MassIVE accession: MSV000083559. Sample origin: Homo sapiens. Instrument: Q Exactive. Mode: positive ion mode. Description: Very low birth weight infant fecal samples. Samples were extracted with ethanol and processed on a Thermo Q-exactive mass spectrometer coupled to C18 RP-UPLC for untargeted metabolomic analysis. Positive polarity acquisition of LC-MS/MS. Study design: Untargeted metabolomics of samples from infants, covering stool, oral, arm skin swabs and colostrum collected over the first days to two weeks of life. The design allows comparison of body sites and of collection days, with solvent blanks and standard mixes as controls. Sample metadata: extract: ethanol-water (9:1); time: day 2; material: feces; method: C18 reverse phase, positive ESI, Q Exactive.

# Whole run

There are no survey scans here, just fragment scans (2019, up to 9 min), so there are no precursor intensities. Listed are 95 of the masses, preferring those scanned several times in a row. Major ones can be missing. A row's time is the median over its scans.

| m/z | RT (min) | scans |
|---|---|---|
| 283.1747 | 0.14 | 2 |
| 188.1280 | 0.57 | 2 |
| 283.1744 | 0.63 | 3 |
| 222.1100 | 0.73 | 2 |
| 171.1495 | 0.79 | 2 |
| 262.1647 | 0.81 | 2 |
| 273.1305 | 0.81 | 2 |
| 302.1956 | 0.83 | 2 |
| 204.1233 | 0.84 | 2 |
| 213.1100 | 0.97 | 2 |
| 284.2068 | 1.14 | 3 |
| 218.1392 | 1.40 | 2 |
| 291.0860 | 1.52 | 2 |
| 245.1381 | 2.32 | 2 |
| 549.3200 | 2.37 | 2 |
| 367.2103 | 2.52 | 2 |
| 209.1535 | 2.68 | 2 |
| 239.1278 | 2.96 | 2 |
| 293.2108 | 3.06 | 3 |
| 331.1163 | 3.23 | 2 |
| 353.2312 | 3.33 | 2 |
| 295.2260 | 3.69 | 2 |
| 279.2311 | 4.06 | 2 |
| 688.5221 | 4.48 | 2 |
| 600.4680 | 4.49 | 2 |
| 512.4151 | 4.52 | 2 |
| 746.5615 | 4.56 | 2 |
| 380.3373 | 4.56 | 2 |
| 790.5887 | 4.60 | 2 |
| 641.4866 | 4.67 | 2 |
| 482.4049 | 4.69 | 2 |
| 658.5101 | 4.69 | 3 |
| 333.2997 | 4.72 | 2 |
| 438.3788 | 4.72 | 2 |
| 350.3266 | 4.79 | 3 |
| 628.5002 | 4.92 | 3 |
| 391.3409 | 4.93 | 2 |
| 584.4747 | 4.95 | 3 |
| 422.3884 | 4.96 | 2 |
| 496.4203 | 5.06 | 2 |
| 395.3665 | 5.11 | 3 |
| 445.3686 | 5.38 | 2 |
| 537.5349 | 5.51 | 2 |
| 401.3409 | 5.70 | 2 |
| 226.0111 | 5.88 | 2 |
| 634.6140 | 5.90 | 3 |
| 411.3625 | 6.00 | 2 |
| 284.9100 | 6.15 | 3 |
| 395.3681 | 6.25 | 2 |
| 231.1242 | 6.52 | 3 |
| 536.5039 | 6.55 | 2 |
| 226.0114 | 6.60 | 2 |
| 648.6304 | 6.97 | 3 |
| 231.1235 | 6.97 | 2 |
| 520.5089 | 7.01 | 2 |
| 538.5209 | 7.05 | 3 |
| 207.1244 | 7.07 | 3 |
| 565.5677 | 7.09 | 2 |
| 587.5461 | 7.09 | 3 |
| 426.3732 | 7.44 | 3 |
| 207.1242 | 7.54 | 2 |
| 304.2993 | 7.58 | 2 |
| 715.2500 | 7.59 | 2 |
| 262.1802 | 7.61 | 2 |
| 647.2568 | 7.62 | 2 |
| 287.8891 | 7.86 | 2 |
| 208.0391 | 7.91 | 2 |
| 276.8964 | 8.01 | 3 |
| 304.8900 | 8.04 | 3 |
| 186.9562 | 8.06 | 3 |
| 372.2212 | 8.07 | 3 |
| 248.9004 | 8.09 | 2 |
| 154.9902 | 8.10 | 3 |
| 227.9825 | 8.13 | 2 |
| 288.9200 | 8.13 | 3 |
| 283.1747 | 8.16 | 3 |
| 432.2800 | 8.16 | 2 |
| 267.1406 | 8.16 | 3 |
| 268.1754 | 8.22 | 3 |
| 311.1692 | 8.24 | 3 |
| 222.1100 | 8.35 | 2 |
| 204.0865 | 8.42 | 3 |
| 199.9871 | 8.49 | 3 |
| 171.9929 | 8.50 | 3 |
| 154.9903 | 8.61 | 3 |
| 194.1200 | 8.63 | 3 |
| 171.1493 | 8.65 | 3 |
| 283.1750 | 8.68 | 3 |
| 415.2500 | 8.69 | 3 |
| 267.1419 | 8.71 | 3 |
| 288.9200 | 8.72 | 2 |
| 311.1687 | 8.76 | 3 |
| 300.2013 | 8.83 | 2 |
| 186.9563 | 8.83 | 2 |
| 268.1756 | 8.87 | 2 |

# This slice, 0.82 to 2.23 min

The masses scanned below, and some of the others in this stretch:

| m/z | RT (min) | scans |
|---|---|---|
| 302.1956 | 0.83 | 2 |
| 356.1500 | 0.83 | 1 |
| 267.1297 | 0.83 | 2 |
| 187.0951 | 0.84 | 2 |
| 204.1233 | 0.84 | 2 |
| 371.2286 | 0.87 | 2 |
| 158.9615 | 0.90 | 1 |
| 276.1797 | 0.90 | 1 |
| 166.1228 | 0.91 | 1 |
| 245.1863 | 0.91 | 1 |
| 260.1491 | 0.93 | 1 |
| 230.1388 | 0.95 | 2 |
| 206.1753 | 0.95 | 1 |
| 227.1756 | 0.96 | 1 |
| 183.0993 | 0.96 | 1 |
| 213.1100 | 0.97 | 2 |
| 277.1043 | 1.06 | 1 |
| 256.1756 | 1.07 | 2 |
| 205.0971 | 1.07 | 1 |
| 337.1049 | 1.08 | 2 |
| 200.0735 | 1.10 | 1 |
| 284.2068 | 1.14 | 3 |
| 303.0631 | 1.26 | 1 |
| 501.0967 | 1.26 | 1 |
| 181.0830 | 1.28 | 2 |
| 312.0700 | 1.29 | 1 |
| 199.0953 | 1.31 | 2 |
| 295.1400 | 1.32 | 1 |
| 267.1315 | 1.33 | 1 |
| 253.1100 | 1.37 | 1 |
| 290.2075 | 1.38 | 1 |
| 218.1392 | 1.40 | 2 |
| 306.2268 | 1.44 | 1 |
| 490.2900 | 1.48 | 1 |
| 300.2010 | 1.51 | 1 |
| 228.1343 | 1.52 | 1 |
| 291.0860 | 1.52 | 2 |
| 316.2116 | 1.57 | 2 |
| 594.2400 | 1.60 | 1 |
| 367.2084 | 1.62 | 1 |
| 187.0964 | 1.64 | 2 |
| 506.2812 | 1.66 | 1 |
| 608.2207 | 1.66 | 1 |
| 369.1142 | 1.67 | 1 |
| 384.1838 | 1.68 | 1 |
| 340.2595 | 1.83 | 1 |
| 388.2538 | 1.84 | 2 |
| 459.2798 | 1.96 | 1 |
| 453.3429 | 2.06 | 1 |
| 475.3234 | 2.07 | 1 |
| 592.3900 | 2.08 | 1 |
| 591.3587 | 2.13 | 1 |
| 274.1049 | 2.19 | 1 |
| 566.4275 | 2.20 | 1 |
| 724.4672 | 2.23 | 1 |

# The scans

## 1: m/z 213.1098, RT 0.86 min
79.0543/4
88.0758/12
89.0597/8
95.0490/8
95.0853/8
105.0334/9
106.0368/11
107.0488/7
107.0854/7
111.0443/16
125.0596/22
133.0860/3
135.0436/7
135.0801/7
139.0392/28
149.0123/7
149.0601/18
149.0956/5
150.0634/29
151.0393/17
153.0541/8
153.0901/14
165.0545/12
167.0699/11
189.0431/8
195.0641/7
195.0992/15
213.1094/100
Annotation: Ion formula probably C9H18NaO4+. This spectrum alone may not be enough to confirm it.

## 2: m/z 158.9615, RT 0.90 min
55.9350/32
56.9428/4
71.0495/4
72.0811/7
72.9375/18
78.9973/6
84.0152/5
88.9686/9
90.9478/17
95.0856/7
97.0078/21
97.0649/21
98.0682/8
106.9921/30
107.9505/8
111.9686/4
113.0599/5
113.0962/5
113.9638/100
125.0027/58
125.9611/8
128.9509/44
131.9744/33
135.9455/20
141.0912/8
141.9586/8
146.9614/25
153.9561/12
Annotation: Likely salt cluster ion. Confidence 0.80.

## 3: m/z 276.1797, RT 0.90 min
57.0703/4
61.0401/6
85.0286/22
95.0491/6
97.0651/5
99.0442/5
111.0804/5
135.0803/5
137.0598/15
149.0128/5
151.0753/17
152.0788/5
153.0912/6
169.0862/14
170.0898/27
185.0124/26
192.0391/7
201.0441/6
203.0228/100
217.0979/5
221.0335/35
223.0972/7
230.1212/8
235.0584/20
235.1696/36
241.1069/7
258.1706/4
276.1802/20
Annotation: Ion formula probably C13H26NO5+. A better scan would help confirm this. Some main peaks are unassigned, so the spectrum may be mixed.

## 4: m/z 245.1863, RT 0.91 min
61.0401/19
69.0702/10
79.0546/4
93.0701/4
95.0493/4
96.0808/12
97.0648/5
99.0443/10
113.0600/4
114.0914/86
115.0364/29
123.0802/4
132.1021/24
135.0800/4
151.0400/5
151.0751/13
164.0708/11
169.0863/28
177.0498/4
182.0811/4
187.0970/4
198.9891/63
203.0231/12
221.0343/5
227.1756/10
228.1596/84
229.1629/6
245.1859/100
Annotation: Ion C12H25N2O3+, likely [M+H]+ of C12H24N2O3; structure open. Confidence 0.78.
Annotated peaks:
- 245.1859: C12H25N2O3+ (precursor)
- 228.1596: C12H22NO3+ (NH3 lost)
- 227.1756: C12H23N2O2+ (H2O lost)
- 135.0800: C9H11O+
- 132.1021: C6H14NO2+
- 123.0802: C8H11O+
- 114.0914: C6H12NO+
- 113.0600: C6H9O2+
- 99.0443: C5H7O2+
- 97.0648: C6H9O+
- 96.0808: C6H10N+
- 95.0493: C6H7O+
- 93.0701: C7H9+
- 79.0546: C6H7+
- 69.0702: C5H9+

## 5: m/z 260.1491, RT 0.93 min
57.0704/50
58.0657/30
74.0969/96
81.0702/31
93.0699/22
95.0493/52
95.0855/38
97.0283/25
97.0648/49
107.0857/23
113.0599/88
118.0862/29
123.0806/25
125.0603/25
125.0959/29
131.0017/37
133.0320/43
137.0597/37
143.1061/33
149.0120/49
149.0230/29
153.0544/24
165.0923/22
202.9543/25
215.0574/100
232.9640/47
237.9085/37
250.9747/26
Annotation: Ion formula probably C12H22NO5+. Confidence 0.63.
Annotated peaks:
- 143.1061: C8H15O2+
- 137.0597: C8H9O2+
- 125.0959: C8H13O+
- 125.0603: C7H9O2+
- 123.0806: C8H11O+
- 118.0862: C5H12NO2+
- 113.0599: C6H9O2+
- 107.0857: C8H11+
- 97.0648: C6H9O+
- 97.0283: C5H5O2+
- 95.0855: C7H11+
- 95.0493: C6H7O+
- 93.0699: C7H9+
- 81.0702: C6H9+
- 74.0969: C4H12N+
- 58.0657: C3H8N+
- 57.0704: C4H9+

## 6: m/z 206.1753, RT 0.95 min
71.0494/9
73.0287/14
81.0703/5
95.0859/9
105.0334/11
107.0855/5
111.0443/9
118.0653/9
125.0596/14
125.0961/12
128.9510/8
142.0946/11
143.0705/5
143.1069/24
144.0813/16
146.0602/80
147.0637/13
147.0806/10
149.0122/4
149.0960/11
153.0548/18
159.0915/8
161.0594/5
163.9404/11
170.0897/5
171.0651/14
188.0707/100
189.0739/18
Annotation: Ion formula C10H24NO3+; adduct and structure open. A better scan would help confirm this. Some main peaks are unassigned, so the spectrum may be mixed.

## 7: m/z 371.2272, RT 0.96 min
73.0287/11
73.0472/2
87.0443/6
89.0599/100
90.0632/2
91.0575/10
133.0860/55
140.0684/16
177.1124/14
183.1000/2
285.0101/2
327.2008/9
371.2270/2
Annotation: Likely Octaethylene glycol, OCCOCCOCCOCCOCCOCCOCCOCCO (C16H34O9, [M+H]+). Confidence 0.89. Class: Organooxygen compounds.
Annotated peaks:
- 371.2270: C16H35O9+ (precursor)
- 327.2008: C14H31O8+ (C2H4O lost)
- 177.1124: C8H17O4+ from *CCOCCOCCOCCO
- 133.0860: C6H13O3+ from *CCOCCOCCO
- 89.0599: C4H9O2+ from *CCOCCO
- 87.0443: C4H7O2+
- 73.0287: C3H5O2+
Structure candidates for C16H34O9 [M+H]+, most likely first:
- 89% Octaethylene glycol, OCCOCCOCCOCCOCCOCCOCCOCCO
- 11% other

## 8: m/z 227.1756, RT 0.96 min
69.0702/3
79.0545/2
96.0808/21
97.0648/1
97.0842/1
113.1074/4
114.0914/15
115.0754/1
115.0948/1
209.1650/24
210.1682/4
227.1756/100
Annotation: Comes out with scan 4, and the two masses fit one molecule, C12H24N2O3, as [M+H]+ there and [M+H-H2O]+ here. The ion is then C12H23N2O2+.
Annotated peaks:
- 227.1756: C12H23N2O2+ (precursor)
- 209.1650: C12H21N2O+ (H2O lost)
- 115.0754: C6H11O2+
- 114.0914: C6H12NO+
- 113.1074: C6H13N2+
- 96.0808: C6H10N+
- 79.0545: C6H7+
- 69.0702: C5H9+

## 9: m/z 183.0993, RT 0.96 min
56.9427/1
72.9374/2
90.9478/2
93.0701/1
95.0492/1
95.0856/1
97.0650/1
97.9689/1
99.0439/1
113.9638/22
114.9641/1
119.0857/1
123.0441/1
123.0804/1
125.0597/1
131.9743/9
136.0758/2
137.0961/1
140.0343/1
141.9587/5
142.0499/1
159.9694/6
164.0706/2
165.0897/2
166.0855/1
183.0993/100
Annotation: Ion formula C6H11N6O+; adduct and structure open. A better scan would help confirm this.

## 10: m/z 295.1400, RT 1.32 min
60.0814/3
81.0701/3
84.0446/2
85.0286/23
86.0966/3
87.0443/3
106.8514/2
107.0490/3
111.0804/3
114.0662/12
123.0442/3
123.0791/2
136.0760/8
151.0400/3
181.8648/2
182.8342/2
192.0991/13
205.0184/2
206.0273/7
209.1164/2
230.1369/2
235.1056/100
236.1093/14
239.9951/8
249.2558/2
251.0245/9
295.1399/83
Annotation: Low-mass fragments fit 136.0760 C8H10NO+, 85.0286 C4H5O2+. Often a marker: 85.0286 (the acylcarnitine marker); isomers are possible. Formula: undetermined. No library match.

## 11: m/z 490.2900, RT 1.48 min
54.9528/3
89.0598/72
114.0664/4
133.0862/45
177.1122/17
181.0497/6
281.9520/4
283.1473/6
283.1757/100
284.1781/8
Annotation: Low-mass fragments fit 89.0598 C4H9O2+. Often a marker: 89.0598 (polyethylene glycol unit); isomers are possible. Tentative formulas, best first: C24H45NO7P+ 0.08. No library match.

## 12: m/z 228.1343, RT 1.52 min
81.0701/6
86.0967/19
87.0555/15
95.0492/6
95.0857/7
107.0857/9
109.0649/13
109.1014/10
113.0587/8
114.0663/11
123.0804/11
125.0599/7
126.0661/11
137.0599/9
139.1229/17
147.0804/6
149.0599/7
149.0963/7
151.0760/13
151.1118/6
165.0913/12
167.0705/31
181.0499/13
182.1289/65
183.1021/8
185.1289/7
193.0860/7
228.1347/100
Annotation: Ion C10H18N3O3+, likely [M+H]+ of C10H17N3O3; structure open. Confidence 0.94. Class: Carboxylic acids and derivatives.
Annotated peaks:
- 228.1347: C10H18N3O3+ (precursor)
- 185.1289: C9H17N2O2+ (HNCO lost)
- 182.1289: C9H16N3O+ (CH2O2 lost)
- 167.0705: C9H11O3+ (CH7N3 lost)
- 151.0760: C9H11O2+ (CH7N3O lost)
- 149.0599: C9H9O2+
- 139.1229: C8H15N2+ (C2H3NO3 lost)
- 137.0599: C8H9O2+ (C2H9N3O lost)
- 126.0661: C5H8N3O+
- 125.0599: C7H9O2+
- 123.0804: C8H11O+
- 114.0663: C4H8N3O+
- 109.1014: C8H13+
- 109.0649: C7H9O+
- 107.0857: C8H11+
- 95.0857: C7H11+
- 95.0492: C6H7O+
- 87.0555: C3H7N2O+
- 86.0967: C5H12N+
- 81.0701: C6H9+

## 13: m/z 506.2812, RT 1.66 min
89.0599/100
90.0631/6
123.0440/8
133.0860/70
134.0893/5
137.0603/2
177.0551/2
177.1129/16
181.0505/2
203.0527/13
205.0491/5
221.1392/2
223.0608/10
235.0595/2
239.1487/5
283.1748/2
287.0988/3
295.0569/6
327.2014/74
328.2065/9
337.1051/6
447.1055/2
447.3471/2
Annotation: Ion C20H44NO13+, likely [M+NH4]+ of C20H40O13; structure open. Confidence 0.94. Class: Organooxygen compounds.
Annotated peaks:
- 327.2014: C14H31O8+
- 239.1487: C10H23O6+
- 223.0608: C11H11O5+
- 205.0491: C11H9O4+
- 177.1129: C8H17O4+
- 133.0860: C6H13O3+
- 123.0440: C7H7O2+
- 89.0599: C4H9O2+
Structure candidates for C20H40O13 [M+NH4]+, most likely first:
- 20% OCCOCCOCCOCCOCCOCCOCCOC1OC(CO)C(O)C(O)C1O (in silico)
- 80% other

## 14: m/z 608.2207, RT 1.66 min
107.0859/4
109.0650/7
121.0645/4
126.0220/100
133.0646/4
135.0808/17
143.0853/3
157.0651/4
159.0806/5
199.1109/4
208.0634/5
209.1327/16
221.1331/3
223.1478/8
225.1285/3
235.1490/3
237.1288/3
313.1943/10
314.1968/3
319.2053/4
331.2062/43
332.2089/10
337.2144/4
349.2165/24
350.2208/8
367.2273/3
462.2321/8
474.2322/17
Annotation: Ion C26H42NO11S2+, likely [M+H]+ of C26H41NO11S2; structure open. Confidence 0.92. Class: Steroids and steroid derivatives.
Annotated peaks:
- 349.2165: C24H29O2+
- 331.2062: C24H27O+
- 313.1943: C24H25+
- 223.1478: C17H19+
- 209.1327: C16H17+
- 208.0634: C7H14NO4S+
- 159.0806: C11H11O+
- 135.0808: C9H11O+
- 133.0646: C9H9O+
- 126.0220: C2H8NO3S+
- 109.0650: C7H9O+

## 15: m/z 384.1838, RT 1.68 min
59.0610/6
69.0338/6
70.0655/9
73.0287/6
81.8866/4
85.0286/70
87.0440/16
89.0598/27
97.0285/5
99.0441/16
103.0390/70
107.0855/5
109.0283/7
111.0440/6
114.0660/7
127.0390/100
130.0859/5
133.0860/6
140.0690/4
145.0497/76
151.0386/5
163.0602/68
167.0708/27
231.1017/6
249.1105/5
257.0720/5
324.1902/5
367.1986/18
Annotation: Ion C15H30NO10+, likely [M+NH4]+ of C15H26O10; structure open. Confidence 0.95. Class: Saccharolipids.
Annotated peaks:
- 167.0708: C9H11O3+
- 163.0602: C6H11O5+
- 151.0386: C8H7O3+
- 145.0497: C6H9O4+
- 133.0860: C6H13O3+
- 127.0390: C6H7O3+
- 111.0440: C6H7O2+
- 109.0283: C6H5O2+
- 107.0855: C8H11+
- 103.0390: C4H7O3+
- 99.0441: C5H7O2+
- 97.0285: C5H5O2+
- 89.0598: C4H9O2+
- 87.0440: C4H7O2+
- 85.0286: C4H5O2+
- 73.0287: C3H5O2+
- 69.0338: C4H5O+
Structure candidates for C15H26O10 [M+NH4]+, most likely first:
- 22% CC(C)OC1OC(COC(=O)CC(C)(O)CC(=O)O)C(O)C(O)C1O
- 13% CC(C)OC1OC(CO)C(OC(=O)CC(C)(O)CC(=O)O)C(O)C1O
- 65% other

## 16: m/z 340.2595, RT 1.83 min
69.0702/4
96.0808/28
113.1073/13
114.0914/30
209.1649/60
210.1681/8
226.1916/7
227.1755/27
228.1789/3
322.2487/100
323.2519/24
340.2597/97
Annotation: Ion formula C18H34N3O3+; adduct and structure open. Confidence 0.99. Class: Lactams.
Annotated peaks:
- 340.2597: C18H34N3O3+ (precursor)
- 322.2487: C18H32N3O2+ (H2O lost)
- 227.1755: C12H23N2O2+
- 226.1916: C12H24N3O+
- 209.1649: C12H21N2O+
- 114.0914: C6H12NO+
- 113.1073: C6H13N2+
- 96.0808: C6H10N+
- 69.0702: C5H9+

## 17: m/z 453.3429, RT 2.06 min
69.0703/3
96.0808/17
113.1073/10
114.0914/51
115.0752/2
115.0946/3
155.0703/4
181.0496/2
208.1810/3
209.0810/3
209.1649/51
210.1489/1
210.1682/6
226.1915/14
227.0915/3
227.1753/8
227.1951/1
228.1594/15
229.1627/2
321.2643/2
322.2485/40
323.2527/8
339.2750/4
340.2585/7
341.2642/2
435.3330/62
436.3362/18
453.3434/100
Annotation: Ion formula C24H45N4O4+; adduct and structure open. Confidence 0.99. Class: Lactams.
Annotated peaks:
- 453.3434: C24H45N4O4+ (precursor)
- 435.3330: C24H43N4O3+ (H2O lost)
- 340.2585: C18H34N3O3+
- 339.2750: C18H35N4O2+
- 322.2485: C18H32N3O2+
- 228.1594: C12H22NO3+
- 227.1753: C12H23N2O2+
- 226.1915: C12H24N3O+
- 209.1649: C12H21N2O+
- 208.1810: C12H22N3+
- 155.0703: C8H11O3+
- 114.0914: C6H12NO+
- 113.1073: C6H13N2+
- 96.0808: C6H10N+
- 69.0703: C5H9+

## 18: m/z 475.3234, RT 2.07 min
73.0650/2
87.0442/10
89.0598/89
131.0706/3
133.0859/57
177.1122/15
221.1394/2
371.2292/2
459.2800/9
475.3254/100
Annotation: [M+Na]+ of C24H44N4O4; best candidate, uncertain: O=C1CCCCCNC(=O)CCCCCNC(=O)CCCCCNC(=O)CCCCCN1. This ion alone may not settle the call. Confidence 0.70.
Annotated peaks:
- 475.3254: C24H44N4NaO4+ (precursor)
- 87.0442: C4H7O2+

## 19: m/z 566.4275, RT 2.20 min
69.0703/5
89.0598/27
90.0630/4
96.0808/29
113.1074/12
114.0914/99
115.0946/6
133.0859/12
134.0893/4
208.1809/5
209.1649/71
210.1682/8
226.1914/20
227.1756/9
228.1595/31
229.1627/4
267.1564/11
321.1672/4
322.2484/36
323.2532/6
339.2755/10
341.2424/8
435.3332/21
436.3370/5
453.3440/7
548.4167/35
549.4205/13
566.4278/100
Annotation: [M+H]+ of C30H55N5O5; best candidate, uncertain: O=C1CCCCCNC(=O)CCCCCNC(=O)CCCCCNC(=O)CCCCCNC(=O)CCCCCN1. Confidence 0.56.
Annotated peaks:
- 566.4278: C30H56N5O5+ (precursor)
- 548.4167: C30H54N5O4+ (H2O lost)
- 453.3440: C24H45N4O4+
- 435.3332: C24H43N4O3+
- 339.2755: C18H35N4O2+
- 322.2484: C18H32N3O2+
- 267.1564: C13H21N3O3+•
- 228.1595: C12H22NO3+
- 227.1756: C12H23N2O2+
- 226.1914: C12H24N3O+
- 209.1649: C12H21N2O+
- 208.1809: C12H22N3+
- 114.0914: C6H12NO+
- 113.1074: C6H13N2+
- 96.0808: C6H10N+
- 69.0703: C5H9+
Structure candidates for C30H55N5O5 [M+H]+, most likely first:
- 56% O=C1CCCCCNC(=O)CCCCCNC(=O)CCCCCNC(=O)CCCCCNC(=O)CCCCCN1
- 44% other

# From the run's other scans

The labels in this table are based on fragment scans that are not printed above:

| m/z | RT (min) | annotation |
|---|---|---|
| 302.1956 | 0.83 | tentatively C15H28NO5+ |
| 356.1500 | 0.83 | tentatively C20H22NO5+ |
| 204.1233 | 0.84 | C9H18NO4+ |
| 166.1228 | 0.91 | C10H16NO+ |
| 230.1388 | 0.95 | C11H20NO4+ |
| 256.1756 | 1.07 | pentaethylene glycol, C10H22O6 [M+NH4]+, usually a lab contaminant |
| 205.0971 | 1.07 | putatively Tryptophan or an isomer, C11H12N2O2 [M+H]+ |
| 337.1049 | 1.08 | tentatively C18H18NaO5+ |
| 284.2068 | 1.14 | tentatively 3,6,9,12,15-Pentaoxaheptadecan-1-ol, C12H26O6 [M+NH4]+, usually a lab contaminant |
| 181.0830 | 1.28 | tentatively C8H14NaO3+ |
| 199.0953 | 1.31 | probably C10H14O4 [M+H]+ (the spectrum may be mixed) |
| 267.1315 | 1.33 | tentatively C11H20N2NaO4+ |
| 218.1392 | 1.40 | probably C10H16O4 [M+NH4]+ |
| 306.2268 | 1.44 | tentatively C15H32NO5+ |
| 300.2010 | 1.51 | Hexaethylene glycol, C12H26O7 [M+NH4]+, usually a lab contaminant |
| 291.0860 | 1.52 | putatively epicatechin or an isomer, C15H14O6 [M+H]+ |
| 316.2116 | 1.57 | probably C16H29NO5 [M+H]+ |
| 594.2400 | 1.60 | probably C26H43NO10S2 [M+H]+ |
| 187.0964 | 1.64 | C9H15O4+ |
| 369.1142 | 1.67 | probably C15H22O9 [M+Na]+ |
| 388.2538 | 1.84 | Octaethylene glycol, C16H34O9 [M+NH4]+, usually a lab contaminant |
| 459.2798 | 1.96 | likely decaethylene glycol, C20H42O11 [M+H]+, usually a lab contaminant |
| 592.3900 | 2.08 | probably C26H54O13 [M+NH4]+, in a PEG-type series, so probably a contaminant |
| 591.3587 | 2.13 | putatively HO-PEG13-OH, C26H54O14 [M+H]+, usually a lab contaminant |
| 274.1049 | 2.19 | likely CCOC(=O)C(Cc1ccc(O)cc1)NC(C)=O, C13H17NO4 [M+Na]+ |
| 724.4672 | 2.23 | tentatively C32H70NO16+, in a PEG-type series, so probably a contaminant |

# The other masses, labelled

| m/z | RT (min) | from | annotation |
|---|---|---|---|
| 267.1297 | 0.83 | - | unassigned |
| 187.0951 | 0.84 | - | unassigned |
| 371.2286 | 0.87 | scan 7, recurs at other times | likely Octaethylene glycol, C16H34O9 [M+H]+, usually a lab contaminant (perhaps background, or a peak's tail) |
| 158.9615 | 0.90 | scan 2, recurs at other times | probably a salt cluster ion (perhaps background, or a peak's tail) |
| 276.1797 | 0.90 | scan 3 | tentatively C13H26NO5+ (the spectrum may be mixed) |
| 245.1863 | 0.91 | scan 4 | probably C12H24N2O3 [M+H]+ |
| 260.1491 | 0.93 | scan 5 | tentatively C12H22NO5+ |
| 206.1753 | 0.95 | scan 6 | probably C10H24NO3+ (the spectrum may be mixed) |
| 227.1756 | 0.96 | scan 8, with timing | probably [M+H-H2O]+ of the molecule that gives 245.1863 (C12H24N2O3) |
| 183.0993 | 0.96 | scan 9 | probably C6H11N6O+ |
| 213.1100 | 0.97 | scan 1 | tentatively C9H18NaO4+ |
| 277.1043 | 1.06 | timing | probably [M+K]+ of the molecule that gives 256.1756 (pentaethylene glycol), usually a lab contaminant |
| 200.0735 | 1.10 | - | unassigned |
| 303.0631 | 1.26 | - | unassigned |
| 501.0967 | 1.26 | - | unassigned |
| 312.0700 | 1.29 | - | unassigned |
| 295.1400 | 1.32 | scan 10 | unassigned |
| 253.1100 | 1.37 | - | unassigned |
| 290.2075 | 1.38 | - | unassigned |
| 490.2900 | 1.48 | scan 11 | unassigned |
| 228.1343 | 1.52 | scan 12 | probably C10H17N3O3 [M+H]+ |
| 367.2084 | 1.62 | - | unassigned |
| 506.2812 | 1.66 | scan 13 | probably C20H40O13 [M+NH4]+ |
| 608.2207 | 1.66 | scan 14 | probably C26H41NO11S2 [M+H]+ |
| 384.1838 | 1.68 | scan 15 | probably C15H26O10 [M+NH4]+ |
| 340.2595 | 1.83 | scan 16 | C18H34N3O3+ |
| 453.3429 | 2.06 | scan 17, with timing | probably [M+H]+ of the molecule that gives 475.3234 (tentatively O=C1CCCCCNC(=O)CCCCCNC(=O)CCCCCNC(=O)CCCCCN1), usually a lab contaminant |
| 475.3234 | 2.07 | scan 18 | tentatively O=C1CCCCCNC(=O)CCCCCNC(=O)CCCCCNC(=O)CCCCCN1, C24H44N4O4 [M+Na]+, usually a lab contaminant |
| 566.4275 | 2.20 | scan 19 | tentatively O=C1CCCCCNC(=O)CCCCCNC(=O)CCCCCNC(=O)CCCCCNC(=O)CCCCCN1, C30H55N5O5 [M+H]+, usually a lab contaminant |

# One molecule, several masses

- At 0.91 min, 2 masses probably come from one molecule, C12H24N2O3: 245.1863 [M+H]+ and 227.1756 [M+H-H2O]+.
- At 1.07 min, 2 masses probably come from one molecule, pentaethylene glycol (C10H22O6), usually a lab contaminant: 256.1756 [M+NH4]+ and 277.1043 [M+K]+.
- At 2.07 min, 2 masses probably come from one molecule, tentatively O=C1CCCCCNC(=O)CCCCCNC(=O)CCCCCNC(=O)CCCCCN1 (C24H44N4O4), usually a lab contaminant: 475.3234 [M+Na]+ and 453.3429 [M+H]+.